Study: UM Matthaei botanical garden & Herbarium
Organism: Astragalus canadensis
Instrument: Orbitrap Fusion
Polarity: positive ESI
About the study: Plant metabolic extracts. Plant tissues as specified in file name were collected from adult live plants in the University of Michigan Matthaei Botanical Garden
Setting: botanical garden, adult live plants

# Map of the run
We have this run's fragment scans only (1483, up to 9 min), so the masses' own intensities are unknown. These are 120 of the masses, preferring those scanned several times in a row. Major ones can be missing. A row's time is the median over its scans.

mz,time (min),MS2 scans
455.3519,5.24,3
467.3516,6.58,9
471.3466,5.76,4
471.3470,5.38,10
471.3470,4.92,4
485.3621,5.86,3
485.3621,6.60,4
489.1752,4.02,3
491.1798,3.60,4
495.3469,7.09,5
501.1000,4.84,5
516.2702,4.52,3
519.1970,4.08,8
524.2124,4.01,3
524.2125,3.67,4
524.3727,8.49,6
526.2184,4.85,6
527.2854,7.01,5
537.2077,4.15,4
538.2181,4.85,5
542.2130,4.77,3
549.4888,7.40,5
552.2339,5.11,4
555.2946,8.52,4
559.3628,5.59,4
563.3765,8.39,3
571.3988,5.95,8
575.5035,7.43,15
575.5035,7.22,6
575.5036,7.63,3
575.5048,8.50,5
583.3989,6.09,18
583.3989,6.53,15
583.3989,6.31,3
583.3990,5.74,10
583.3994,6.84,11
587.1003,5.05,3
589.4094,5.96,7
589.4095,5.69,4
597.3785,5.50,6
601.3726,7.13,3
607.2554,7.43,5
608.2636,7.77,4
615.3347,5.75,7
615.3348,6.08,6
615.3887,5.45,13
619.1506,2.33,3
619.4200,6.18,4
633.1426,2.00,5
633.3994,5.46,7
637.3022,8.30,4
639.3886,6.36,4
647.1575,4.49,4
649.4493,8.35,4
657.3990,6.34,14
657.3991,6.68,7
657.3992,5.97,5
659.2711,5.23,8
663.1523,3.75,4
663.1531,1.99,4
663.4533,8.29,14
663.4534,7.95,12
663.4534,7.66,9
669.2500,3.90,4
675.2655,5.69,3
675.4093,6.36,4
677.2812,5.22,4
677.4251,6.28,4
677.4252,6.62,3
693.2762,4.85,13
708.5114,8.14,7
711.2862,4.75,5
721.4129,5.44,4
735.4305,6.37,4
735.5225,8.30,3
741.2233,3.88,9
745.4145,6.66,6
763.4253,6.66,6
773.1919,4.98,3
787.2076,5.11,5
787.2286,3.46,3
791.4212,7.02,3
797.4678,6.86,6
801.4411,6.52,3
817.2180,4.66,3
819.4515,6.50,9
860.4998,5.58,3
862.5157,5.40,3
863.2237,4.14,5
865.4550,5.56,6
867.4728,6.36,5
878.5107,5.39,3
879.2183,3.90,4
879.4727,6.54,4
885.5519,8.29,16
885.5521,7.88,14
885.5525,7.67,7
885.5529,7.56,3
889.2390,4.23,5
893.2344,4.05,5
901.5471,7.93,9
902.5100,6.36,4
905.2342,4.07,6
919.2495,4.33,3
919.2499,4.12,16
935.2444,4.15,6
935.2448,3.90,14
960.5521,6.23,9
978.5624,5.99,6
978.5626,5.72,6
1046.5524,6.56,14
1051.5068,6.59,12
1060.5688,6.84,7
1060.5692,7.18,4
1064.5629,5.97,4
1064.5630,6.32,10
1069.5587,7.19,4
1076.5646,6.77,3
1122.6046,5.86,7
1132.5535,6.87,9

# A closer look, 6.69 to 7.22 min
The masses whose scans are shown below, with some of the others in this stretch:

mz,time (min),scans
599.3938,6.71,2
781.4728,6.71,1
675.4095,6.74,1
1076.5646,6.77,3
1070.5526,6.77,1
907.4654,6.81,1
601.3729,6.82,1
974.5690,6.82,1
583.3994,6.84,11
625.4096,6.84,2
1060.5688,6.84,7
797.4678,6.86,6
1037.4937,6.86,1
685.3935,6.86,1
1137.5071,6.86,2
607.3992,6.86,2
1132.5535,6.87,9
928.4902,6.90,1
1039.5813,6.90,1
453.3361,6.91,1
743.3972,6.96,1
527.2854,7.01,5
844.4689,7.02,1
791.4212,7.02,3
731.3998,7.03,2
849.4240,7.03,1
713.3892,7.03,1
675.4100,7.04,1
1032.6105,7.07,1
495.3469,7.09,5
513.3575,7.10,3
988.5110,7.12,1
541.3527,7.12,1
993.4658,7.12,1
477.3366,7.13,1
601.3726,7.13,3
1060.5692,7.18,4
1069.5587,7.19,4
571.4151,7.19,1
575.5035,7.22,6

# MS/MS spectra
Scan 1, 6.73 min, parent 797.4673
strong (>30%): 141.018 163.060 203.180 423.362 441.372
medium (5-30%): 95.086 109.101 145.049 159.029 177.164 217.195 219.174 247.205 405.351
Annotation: Tentatively Soyasaponin III, CC1(C)CC(O)C2(C)CCC3(C)C(=CCC4C5(C)CCC(OC6OC(C(=O)O)C(O)C(O)C6OC6OC(CO)C(O)C(O)C6O)C(C)(CO)C5CCC43C)C2C1 or a related isomer (C42H68O14, [M+H]+). Estimated probability 0.52.
Structure candidates for C42H68O14 [M+H]+, most likely first:
Soyasaponin III, CC1(C)CC(O)C2(C)CCC3(C)C(=CCC4C5(C)CCC(OC6OC(C(=O)O)C(O)C(O)C6OC6OC(CO)C(O)C(O)C6O)C(C)(CO)C5CCC43C)C2C1: 0.29
not listed: 0.71
Fragment ions:
95.086 C7H11+
109.101 C8H13+
141.018 C6H5O4+
145.049 C6H9O4+
159.029 C6H7O5+
163.060 C6H11O5+
177.164 C13H21+
203.180 C15H23+
217.195 C16H25+
219.174 C15H23O+
247.205 C17H27O+
405.351 C30H45+
423.362 C30H47O+
441.372 C30H49O2+

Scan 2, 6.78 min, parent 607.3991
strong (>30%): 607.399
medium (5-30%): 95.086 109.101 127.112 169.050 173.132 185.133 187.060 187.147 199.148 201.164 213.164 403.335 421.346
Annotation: Ion formula probably C38H55O6+. Estimated probability 0.77.
Fragment ions:
95.086 C7H11+
109.101 C8H13+
127.112 C8H15O+
169.050 C8H9O4+
173.132 C13H17+
185.133 C14H17+
187.060 C8H11O5+
199.148 C15H19+
201.164 C15H21+
213.164 C16H21+
403.335 C30H43+
421.346 C30H45O+
607.399 C38H55O6+ precursor

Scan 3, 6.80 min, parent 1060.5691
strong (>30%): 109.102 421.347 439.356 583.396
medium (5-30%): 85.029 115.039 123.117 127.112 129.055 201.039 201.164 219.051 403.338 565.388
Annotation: Composition C52H86NO21+; not identified further. Estimated probability 0.96.
Fragment ions:
85.029 C4H5O2+
109.102 C8H13+
115.039 C5H7O3+
127.112 C8H15O+
129.055 C6H9O3+
201.039 C8H9O6+
201.164 C15H21+
219.051 C8H11O7+
403.338 C30H43+
421.347 C30H45O+
439.356 C30H47O2+

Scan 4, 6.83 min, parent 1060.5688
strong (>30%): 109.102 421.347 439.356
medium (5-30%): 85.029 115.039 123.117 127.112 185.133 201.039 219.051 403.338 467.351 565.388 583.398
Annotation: C52H86NO21+; most likely C52H82O21 as [M+NH4]+. No structure assigned. Estimated probability 0.95.
Fragment ions:
85.029 C4H5O2+
109.102 C8H13+
115.039 C5H7O3+
127.112 C8H15O+
185.133 C14H17+
201.039 C8H9O6+
219.051 C8H11O7+
403.338 C30H43+
421.347 C30H45O+
439.356 C30H47O2+
467.351 C31H47O3+
583.398 C36H55O6+

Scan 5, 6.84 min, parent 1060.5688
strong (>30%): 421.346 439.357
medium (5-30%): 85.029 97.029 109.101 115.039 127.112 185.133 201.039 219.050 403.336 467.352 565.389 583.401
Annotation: C52H86NO21+; most likely C52H82O21 as [M+NH4]+. No structure assigned. Estimated probability 0.95.
Fragment ions:
85.029 C4H5O2+
97.029 C5H5O2+
109.101 C8H13+
115.039 C5H7O3+
127.112 C8H15O+
185.133 C14H17+
201.039 C8H9O6+
219.050 C8H11O7+
403.336 C30H43+
421.346 C30H45O+
439.357 C30H47O2+
467.352 C31H47O3+
583.401 C36H55O6+

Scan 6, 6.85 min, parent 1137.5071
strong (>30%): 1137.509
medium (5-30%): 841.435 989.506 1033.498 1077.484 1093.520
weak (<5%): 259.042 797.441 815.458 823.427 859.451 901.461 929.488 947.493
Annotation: C54H82NaO24+; most likely C54H82O24 as [M+Na]+. No structure assigned. This ion alone may not settle the call. Estimated probability 0.83.
Fragment ions:
259.042 C8H12NaO8+
797.441 C34H69O20+
841.435 C44H66NaO14+
989.506 C50H78NaO18+
1093.520 C53H82NaO22+
1137.509 C54H82NaO24+ precursor

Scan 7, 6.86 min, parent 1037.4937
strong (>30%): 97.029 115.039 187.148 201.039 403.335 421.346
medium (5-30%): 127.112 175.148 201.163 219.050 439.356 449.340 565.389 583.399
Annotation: C50H78NaO21+; most likely C50H78O21 as [M+Na]+. No structure assigned. This ion alone may not settle the call. Estimated probability 0.90.
Fragment ions:
97.029 C5H5O2+
115.039 C5H7O3+
127.112 C8H15O+
175.148 C13H19+
187.148 C14H19+
201.039 C8H9O6+
219.050 C8H11O7+
439.356 C28H48NaO2+
449.340 C29H46NaO2+

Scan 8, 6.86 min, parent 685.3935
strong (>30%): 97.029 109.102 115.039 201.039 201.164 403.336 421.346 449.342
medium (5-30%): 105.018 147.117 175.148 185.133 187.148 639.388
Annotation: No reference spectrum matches. Formula candidates: C39H57O10+ 0.77. The first would be C39H56O10 as [M+H]+. Under C39H57O10+: assigned product ions: 639.388 C38H55O8+, 449.342 C31H45O2+, 421.346 C30H45O+, 403.336 C30H43+, 201.164 C15H21+, 201.039 C8H9O6+, 187.148 C14H19+, 185.133 C14H17+, 175.148 C13H19+, 147.117 C11H15+, 115.039 C5H7O3+, 109.102 C8H13+, 105.018 C3H5O4+, 97.029 C5H5O2+. Precursor loses CH2O2 to 639.388.

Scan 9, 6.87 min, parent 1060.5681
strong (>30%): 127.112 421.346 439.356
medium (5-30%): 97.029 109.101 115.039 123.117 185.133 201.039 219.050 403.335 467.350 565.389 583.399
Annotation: C52H86NO21+; most likely C52H82O21 as [M+NH4]+. No structure assigned. Estimated probability 0.94.
Fragment ions:
97.029 C5H5O2+
109.101 C8H13+
115.039 C5H7O3+
127.112 C8H15O+
185.133 C14H17+
201.039 C8H9O6+
219.050 C8H11O7+
403.335 C30H43+
421.346 C30H45O+
583.399 C36H55O6+

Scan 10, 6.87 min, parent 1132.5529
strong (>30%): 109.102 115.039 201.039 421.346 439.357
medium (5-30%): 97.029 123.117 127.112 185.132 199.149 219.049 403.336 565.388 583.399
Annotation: Elutes with scan 6, and the two masses fit one molecule, C54H82O24, as [M+Na]+ there and [M+NH4]+ here. That would make the ion C54H86NO24+.
Fragment ions:
97.029 C5H5O2+
109.102 C8H13+
115.039 C5H7O3+
127.112 C8H15O+
185.132 C14H17+
199.149 C15H19+
201.039 C8H9O6+
219.049 C8H11O7+
403.336 C30H43+
421.346 C30H45O+
439.357 C30H47O2+

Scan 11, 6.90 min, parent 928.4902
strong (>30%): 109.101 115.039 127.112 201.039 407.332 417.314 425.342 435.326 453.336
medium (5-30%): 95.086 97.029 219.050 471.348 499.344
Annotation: Ion formula probably C46H74NO18+. Estimated probability 0.86.
Fragment ions:
95.086 C7H11+
97.029 C5H5O2+
109.101 C8H13+
115.039 C5H7O3+
127.112 C8H15O+
201.039 C8H9O6+
219.050 C8H11O7+
407.332 C29H43O+
417.314 C30H41O+
425.342 C29H45O2+
435.326 C30H43O2+
453.336 C30H45O3+
471.348 C30H47O4+
499.344 C31H47O5+

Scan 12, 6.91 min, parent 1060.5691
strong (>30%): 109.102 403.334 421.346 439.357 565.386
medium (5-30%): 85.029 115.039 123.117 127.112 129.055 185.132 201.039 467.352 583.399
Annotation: C52H86NO21+; most likely C52H82O21 as [M+NH4]+. No structure assigned. Estimated probability 0.95.
Fragment ions:
85.029 C4H5O2+
109.102 C8H13+
115.039 C5H7O3+
127.112 C8H15O+
129.055 C6H9O3+
185.132 C14H17+
201.039 C8H9O6+
421.346 C30H45O+
439.357 C30H47O2+
467.352 C31H47O3+
583.399 C36H55O6+

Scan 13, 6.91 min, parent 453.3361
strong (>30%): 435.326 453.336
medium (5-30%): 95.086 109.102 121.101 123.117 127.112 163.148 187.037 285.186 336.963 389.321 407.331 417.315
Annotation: Composition C30H45O3+; not identified further. Estimated probability 0.99.
Fragment ions:
95.086 C7H11+
109.102 C8H13+
121.101 C9H13+
127.112 C8H15O+
163.148 C12H19+
285.186 C19H25O2+
389.321 C29H41+
407.331 C29H43O+
417.315 C30H41O+
435.326 C30H43O2+
453.336 C30H45O3+ precursor

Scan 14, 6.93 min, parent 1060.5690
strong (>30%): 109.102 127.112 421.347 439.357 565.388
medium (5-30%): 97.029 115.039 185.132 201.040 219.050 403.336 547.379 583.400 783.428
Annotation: C52H86NO21+; most likely C52H82O21 as [M+NH4]+. No structure assigned. Estimated probability 0.93.
Fragment ions:
97.029 C5H5O2+
109.102 C8H13+
115.039 C5H7O3+
127.112 C8H15O+
185.132 C14H17+
201.040 C8H9O6+
219.050 C8H11O7+
403.336 C30H43+
421.347 C30H45O+
439.357 C30H47O2+
583.400 C36H55O6+

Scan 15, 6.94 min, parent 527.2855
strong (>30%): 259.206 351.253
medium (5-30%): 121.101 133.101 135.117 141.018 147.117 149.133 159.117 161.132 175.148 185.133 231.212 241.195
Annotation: Composition C27H43O10+; not identified further. Estimated probability 0.93.
Fragment ions:
121.101 C9H13+
133.101 C10H13+
135.117 C10H15+
141.018 C6H5O4+
147.117 C11H15+
149.133 C11H17+
159.117 C12H15+
161.132 C12H17+
175.148 C13H19+
185.133 C14H17+
231.212 C17H27+
241.195 C18H25+
259.206 C18H27O+
351.253 C21H35O4+

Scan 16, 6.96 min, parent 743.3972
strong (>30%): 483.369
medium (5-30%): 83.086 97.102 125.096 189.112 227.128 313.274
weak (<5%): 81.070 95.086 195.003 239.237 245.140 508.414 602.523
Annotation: Tentatively the lipid PI 25:1;O2 (C34H63O15P, [M+H]+). Estimated probability 0.63.
Fragment ions:
81.070 C6H9+
83.086 C6H11+
95.086 C7H11+
97.102 C7H13+
125.096 C8H13O+
189.112 C9H17O4+
227.128 C12H19O4+
239.237 C16H31O+
313.274 C19H37O3+
483.369 C28H51O6+

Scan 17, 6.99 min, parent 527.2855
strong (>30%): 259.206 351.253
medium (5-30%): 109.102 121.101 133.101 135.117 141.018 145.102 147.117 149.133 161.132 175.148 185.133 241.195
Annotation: Composition C27H43O10+; not identified further. Estimated probability 0.93.
Fragment ions:
109.102 C8H13+
121.101 C9H13+
133.101 C10H13+
135.117 C10H15+
141.018 C6H5O4+
145.102 C11H13+
147.117 C11H15+
149.133 C11H17+
161.132 C12H17+
175.148 C13H19+
185.133 C14H17+
241.195 C18H25+
259.206 C18H27O+
351.253 C21H35O4+

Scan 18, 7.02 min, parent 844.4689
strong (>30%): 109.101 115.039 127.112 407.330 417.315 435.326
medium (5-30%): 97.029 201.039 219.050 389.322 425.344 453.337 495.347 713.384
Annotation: C42H70NO16+; most likely C42H66O16 as [M+NH4]+. No structure assigned. Estimated probability 0.97.
Fragment ions:
97.029 C5H5O2+
109.101 C8H13+
115.039 C5H7O3+
127.112 C8H15O+
201.039 C8H9O6+
219.050 C8H11O7+
389.322 C29H41+
407.330 C29H43O+
417.315 C30H41O+
425.344 C29H45O2+
435.326 C30H43O2+
453.337 C30H45O3+
495.347 C32H47O4+
713.384 C32H59NO16+•

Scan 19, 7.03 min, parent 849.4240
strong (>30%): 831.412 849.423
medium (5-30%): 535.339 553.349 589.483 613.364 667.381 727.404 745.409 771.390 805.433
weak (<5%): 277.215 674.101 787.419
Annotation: Comes out with scan 18, and the two masses fit one molecule, C42H66O16, as [M+NH4]+ there and [M+Na]+ here. That would make the ion C42H66NaO16+.
Fragment ions:
277.215 C16H30NaO2+
535.339 C32H48NaO5+
553.349 C32H50NaO6+
667.381 C37H56NaO9+
805.433 C41H66NaO14+
831.412 C42H64NaO15+
849.423 C42H66NaO16+ precursor

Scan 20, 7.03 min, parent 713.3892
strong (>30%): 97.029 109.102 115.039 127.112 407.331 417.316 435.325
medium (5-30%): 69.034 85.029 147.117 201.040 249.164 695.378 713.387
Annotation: Ion formula probably C40H57O11+. Estimated probability 0.58.
Fragment ions:
69.034 C4H5O+
85.029 C4H5O2+
97.029 C5H5O2+
109.102 C8H13+
115.039 C5H7O3+
127.112 C8H15O+
147.117 C11H15+
201.040 C8H9O6+
249.164 C19H21+
407.331 C29H43O+
417.316 C30H41O+
435.325 C30H43O2+
695.378 C40H55O10+
713.387 C40H57O11+ precursor

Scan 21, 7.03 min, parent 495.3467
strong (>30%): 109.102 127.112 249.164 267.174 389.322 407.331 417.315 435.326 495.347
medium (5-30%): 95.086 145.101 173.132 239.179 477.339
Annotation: Composition C32H47O4+; not identified further. Estimated probability 1.00.
Fragment ions:
95.086 C7H11+
109.102 C8H13+
127.112 C8H15O+
145.101 C11H13+
173.132 C13H17+
239.179 C18H23+
249.164 C19H21+
267.174 C19H23O+
389.322 C29H41+
407.331 C29H43O+
417.315 C30H41O+
435.326 C30H43O2+
477.339 C32H45O3+
495.347 C32H47O4+ precursor

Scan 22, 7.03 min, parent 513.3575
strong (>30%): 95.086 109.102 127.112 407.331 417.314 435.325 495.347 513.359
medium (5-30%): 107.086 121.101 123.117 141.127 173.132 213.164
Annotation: Composition C32H49O5+; not identified further. Estimated probability 1.00.
Fragment ions:
95.086 C7H11+
107.086 C8H11+
109.102 C8H13+
121.101 C9H13+
127.112 C8H15O+
141.127 C9H17O+
173.132 C13H17+
213.164 C16H21+
407.331 C29H43O+
435.325 C30H43O2+
495.347 C32H47O4+
513.359 C32H49O5+ precursor

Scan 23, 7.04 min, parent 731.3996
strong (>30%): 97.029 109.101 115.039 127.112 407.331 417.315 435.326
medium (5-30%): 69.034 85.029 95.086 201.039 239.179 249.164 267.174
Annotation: Ion formula probably C40H59O12+. A better scan would help confirm this. Estimated probability 0.70.
Fragment ions:
69.034 C4H5O+
85.029 C4H5O2+
95.086 C7H11+
97.029 C5H5O2+
109.101 C8H13+
115.039 C5H7O3+
127.112 C8H15O+
201.039 C8H9O6+
239.179 C18H23+
249.164 C19H21+
267.174 C19H23O+
407.331 C29H43O+
417.315 C30H41O+
435.326 C30H43O2+

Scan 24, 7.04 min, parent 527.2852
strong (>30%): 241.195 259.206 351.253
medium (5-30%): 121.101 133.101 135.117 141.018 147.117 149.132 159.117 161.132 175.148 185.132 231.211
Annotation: Composition C27H43O10+; not identified further. Estimated probability 0.93.
Fragment ions:
121.101 C9H13+
133.101 C10H13+
135.117 C10H15+
141.018 C6H5O4+
147.117 C11H15+
149.132 C11H17+
159.117 C12H15+
161.132 C12H17+
175.148 C13H19+
231.211 C17H27+
241.195 C18H25+
259.206 C18H27O+
351.253 C21H35O4+

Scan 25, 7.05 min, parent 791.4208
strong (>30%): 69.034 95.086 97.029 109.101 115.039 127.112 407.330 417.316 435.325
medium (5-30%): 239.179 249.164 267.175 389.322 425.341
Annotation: Appears at about the same time as scan 18, and together they fit one molecule, C42H66O16, as [M+NH4]+ there and [M+H-2H2O]+ here. That would make the ion C42H63O14+.
Fragment ions:
69.034 C4H5O+
95.086 C7H11+
97.029 C5H5O2+
109.101 C8H13+
115.039 C5H7O3+
127.112 C8H15O+
239.179 C18H23+
249.164 C19H21+
267.175 C19H23O+
389.322 C29H41+
407.330 C29H43O+
417.316 C30H41O+
425.341 C29H45O2+
435.325 C30H43O2+

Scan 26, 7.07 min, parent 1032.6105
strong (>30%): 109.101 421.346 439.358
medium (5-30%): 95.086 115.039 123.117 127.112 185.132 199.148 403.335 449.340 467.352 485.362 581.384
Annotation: Ion formula probably C52H90NO19+. This ion alone may not settle the call. Estimated probability 0.78.
Fragment ions:
95.086 C7H11+
109.101 C8H13+
115.039 C5H7O3+
127.112 C8H15O+
185.132 C14H17+
199.148 C15H19+
421.346 C30H45O+
439.358 C30H47O2+
449.340 C31H45O2+
467.352 C31H47O3+
485.362 C31H49O4+

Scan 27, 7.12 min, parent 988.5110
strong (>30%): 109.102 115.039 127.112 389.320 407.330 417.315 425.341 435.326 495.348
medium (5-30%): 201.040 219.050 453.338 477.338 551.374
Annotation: C48H78NO20+; most likely C48H74O20 as [M+NH4]+. No structure assigned. Estimated probability 0.97.
Fragment ions:
109.102 C8H13+
115.039 C5H7O3+
127.112 C8H15O+
201.040 C8H9O6+
219.050 C8H11O7+
389.320 C29H41+
407.330 C29H43O+
417.315 C30H41O+
425.341 C29H45O2+
435.326 C30H43O2+
453.338 C30H45O3+
477.338 C32H45O3+
495.348 C32H47O4+
551.374 C35H51O5+

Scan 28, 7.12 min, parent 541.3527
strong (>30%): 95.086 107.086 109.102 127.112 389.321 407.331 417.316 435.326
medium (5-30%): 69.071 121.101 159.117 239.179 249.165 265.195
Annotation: Ion formula probably C33H49O6+. Estimated probability 0.82.
Fragment ions:
69.071 C5H9+
95.086 C7H11+
107.086 C8H11+
109.102 C8H13+
121.101 C9H13+
127.112 C8H15O+
159.117 C12H15+
239.179 C18H23+
249.165 C19H21+
265.195 C20H25+
389.321 C29H41+
407.331 C29H43O+
417.316 C30H41O+
435.326 C30H43O2+

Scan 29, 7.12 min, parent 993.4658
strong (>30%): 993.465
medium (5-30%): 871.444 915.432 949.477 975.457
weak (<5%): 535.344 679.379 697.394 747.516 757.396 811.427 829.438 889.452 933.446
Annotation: Comes out with scan 27, and together they fit one molecule, C48H74O20, as [M+NH4]+ there and [M+Na]+ here. The ion is then C48H74NaO20+.
Fragment ions:
679.379 C29H59O17+
757.396 C45H57O10+
871.444 C45H68NaO15+
933.446 C46H70NaO18+
949.477 C47H74NaO18+
975.457 C48H72NaO19+
993.465 C48H74NaO20+ precursor

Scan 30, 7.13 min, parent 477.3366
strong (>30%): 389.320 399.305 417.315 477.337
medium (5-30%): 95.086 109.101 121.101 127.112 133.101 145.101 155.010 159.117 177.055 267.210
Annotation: Ion formula probably C32H45O3+. Estimated probability 0.82.
Fragment ions:
95.086 C7H11+
109.101 C8H13+
121.101 C9H13+
127.112 C8H15O+
133.101 C10H13+
145.101 C11H13+
159.117 C12H15+
177.055 C10H9O3+
267.210 C20H27+
389.320 C29H41+
399.305 C30H39+
417.315 C30H41O+
477.337 C32H45O3+ precursor

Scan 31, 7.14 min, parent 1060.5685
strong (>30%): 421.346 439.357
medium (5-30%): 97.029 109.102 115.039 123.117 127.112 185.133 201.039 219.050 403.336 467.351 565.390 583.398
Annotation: C52H86NO21+; most likely C52H82O21 as [M+NH4]+. No structure assigned. Estimated probability 0.96.
Fragment ions:
97.029 C5H5O2+
109.102 C8H13+
115.039 C5H7O3+
127.112 C8H15O+
185.133 C14H17+
201.039 C8H9O6+
219.050 C8H11O7+
403.336 C30H43+
421.346 C30H45O+
439.357 C30H47O2+
467.351 C31H47O3+
583.398 C36H55O6+

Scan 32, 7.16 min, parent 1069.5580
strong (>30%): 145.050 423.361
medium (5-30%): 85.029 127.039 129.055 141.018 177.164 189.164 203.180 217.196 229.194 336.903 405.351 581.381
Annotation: Likely Soyasaponin bg, CC1=C(O)C(=O)CC(OC2CC(C)(C)CC3C4=CCC5C6(C)CCC(OC7OC(C(=O)O)C(O)C(O)C7OC7OC(CO)C(O)C(O)C7OC7OC(C)C(O)C(O)C7O)C(C)(CO)C6CCC5(C)C4(C)CCC23C)O1 or a close isomer (C54H84O21, [M+H]+). Estimated probability 0.78.
Structure candidates for C54H84O21 [M+H]+, most likely first:
Soyasaponin bg, CC1=C(O)C(=O)CC(OC2CC(C)(C)CC3C4=CCC5C6(C)CCC(OC7OC(C(=O)O)C(O)C(O)C7OC7OC(CO)C(O)C(O)C7OC7OC(C)C(O)C(O)C7O)C(C)(CO)C6CCC5(C)C4(C)CCC23C)O1: 0.18
not listed: 0.82
Fragment ions:
85.029 C4H5O2+
127.039 C6H7O3+
129.055 C6H9O3+
141.018 C6H5O4+
145.050 C6H9O4+
177.164 C13H21+
189.164 C14H21+
203.180 C15H23+
217.196 C16H25+
405.351 C30H45+
423.361 C30H47O+

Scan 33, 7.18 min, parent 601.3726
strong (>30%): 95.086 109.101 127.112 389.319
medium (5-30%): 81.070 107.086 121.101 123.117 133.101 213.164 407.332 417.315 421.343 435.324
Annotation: Ion formula probably C35H53O8+. Estimated probability 0.78.
Fragment ions:
81.070 C6H9+
95.086 C7H11+
107.086 C8H11+
109.101 C8H13+
121.101 C9H13+
127.112 C8H15O+
133.101 C10H13+
213.164 C16H21+
389.319 C29H41+
407.332 C29H43O+
417.315 C30H41O+

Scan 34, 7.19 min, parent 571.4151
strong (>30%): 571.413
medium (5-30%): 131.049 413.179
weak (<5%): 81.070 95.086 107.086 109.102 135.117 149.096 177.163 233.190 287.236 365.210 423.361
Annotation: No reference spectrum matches. No formula scored well. Small ions: 135.117 C10H15+, 109.102 C8H13+, 107.086 C8H11+, 95.086 C7H11+, 81.070 C6H9+.

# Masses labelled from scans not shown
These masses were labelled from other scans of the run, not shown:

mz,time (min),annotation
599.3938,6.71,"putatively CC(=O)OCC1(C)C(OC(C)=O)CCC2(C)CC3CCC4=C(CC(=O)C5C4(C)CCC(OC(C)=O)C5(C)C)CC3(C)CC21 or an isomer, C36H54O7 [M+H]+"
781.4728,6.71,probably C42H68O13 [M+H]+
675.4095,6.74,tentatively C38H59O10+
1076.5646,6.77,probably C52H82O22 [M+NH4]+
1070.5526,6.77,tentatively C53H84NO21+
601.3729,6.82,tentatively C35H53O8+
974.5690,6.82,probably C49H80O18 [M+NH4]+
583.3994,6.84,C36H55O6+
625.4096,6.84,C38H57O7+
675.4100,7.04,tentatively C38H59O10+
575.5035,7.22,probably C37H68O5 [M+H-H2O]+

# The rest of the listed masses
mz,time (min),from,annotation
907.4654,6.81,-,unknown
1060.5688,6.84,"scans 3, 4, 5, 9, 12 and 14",probably C52H82O21 [M+NH4]+
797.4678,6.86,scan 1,"tentatively Soyasaponin III or an isomer, C42H68O14 [M+H]+"
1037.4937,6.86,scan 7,probably C50H78O21 [M+Na]+
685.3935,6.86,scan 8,unknown
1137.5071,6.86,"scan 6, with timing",probably [M+Na]+ of the molecule that gives 1132.5535 (C54H82O24)
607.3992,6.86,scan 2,tentatively C38H55O6+
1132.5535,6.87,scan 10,probably C54H82O24 [M+NH4]+
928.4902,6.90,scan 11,tentatively C46H74NO18+
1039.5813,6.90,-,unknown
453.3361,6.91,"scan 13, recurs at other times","C30H45O3+ (perhaps background, or a peak's tail)"
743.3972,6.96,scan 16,"tentatively PI 25:1;O2, C34H63O15P [M+H]+"
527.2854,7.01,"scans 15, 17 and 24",C27H43O10+
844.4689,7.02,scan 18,probably C42H66O16 [M+NH4]+
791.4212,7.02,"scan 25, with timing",probably [M+H-2H2O]+ of the molecule that gives 844.4689 (C42H66O16)
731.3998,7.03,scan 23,tentatively C40H59O12+
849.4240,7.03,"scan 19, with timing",probably [M+Na]+ of the molecule that gives 844.4689 (C42H66O16)
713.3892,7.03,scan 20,tentatively C40H57O11+
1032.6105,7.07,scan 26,tentatively C52H90NO19+
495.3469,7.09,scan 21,C32H47O4+
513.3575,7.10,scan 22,C32H49O5+
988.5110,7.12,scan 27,probably C48H74O20 [M+NH4]+
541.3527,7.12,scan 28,tentatively C33H49O6+
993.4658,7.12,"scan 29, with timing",probably [M+Na]+ of the molecule that gives 988.5110 (C48H74O20)
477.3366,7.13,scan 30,tentatively C32H45O3+
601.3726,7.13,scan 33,tentatively C35H53O8+
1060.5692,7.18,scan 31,probably C52H82O21 [M+NH4]+
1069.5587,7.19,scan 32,"likely Soyasaponin bg or an isomer, C54H84O21 [M+H]+"
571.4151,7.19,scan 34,unknown

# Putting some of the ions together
- At 6.87 min, 2 masses probably come from one molecule, C54H82O24: 1132.5535 [M+NH4]+ and 1137.5071 [M+Na]+.
- At 7.02 min, 3 masses probably come from one molecule, C42H66O16: 844.4689 [M+NH4]+, 849.4240 [M+Na]+ and 791.4212 [M+H-2H2O]+.
- At 7.12 min, 2 masses probably come from one molecule, C48H74O20: 988.5110 [M+NH4]+ and 993.4658 [M+Na]+.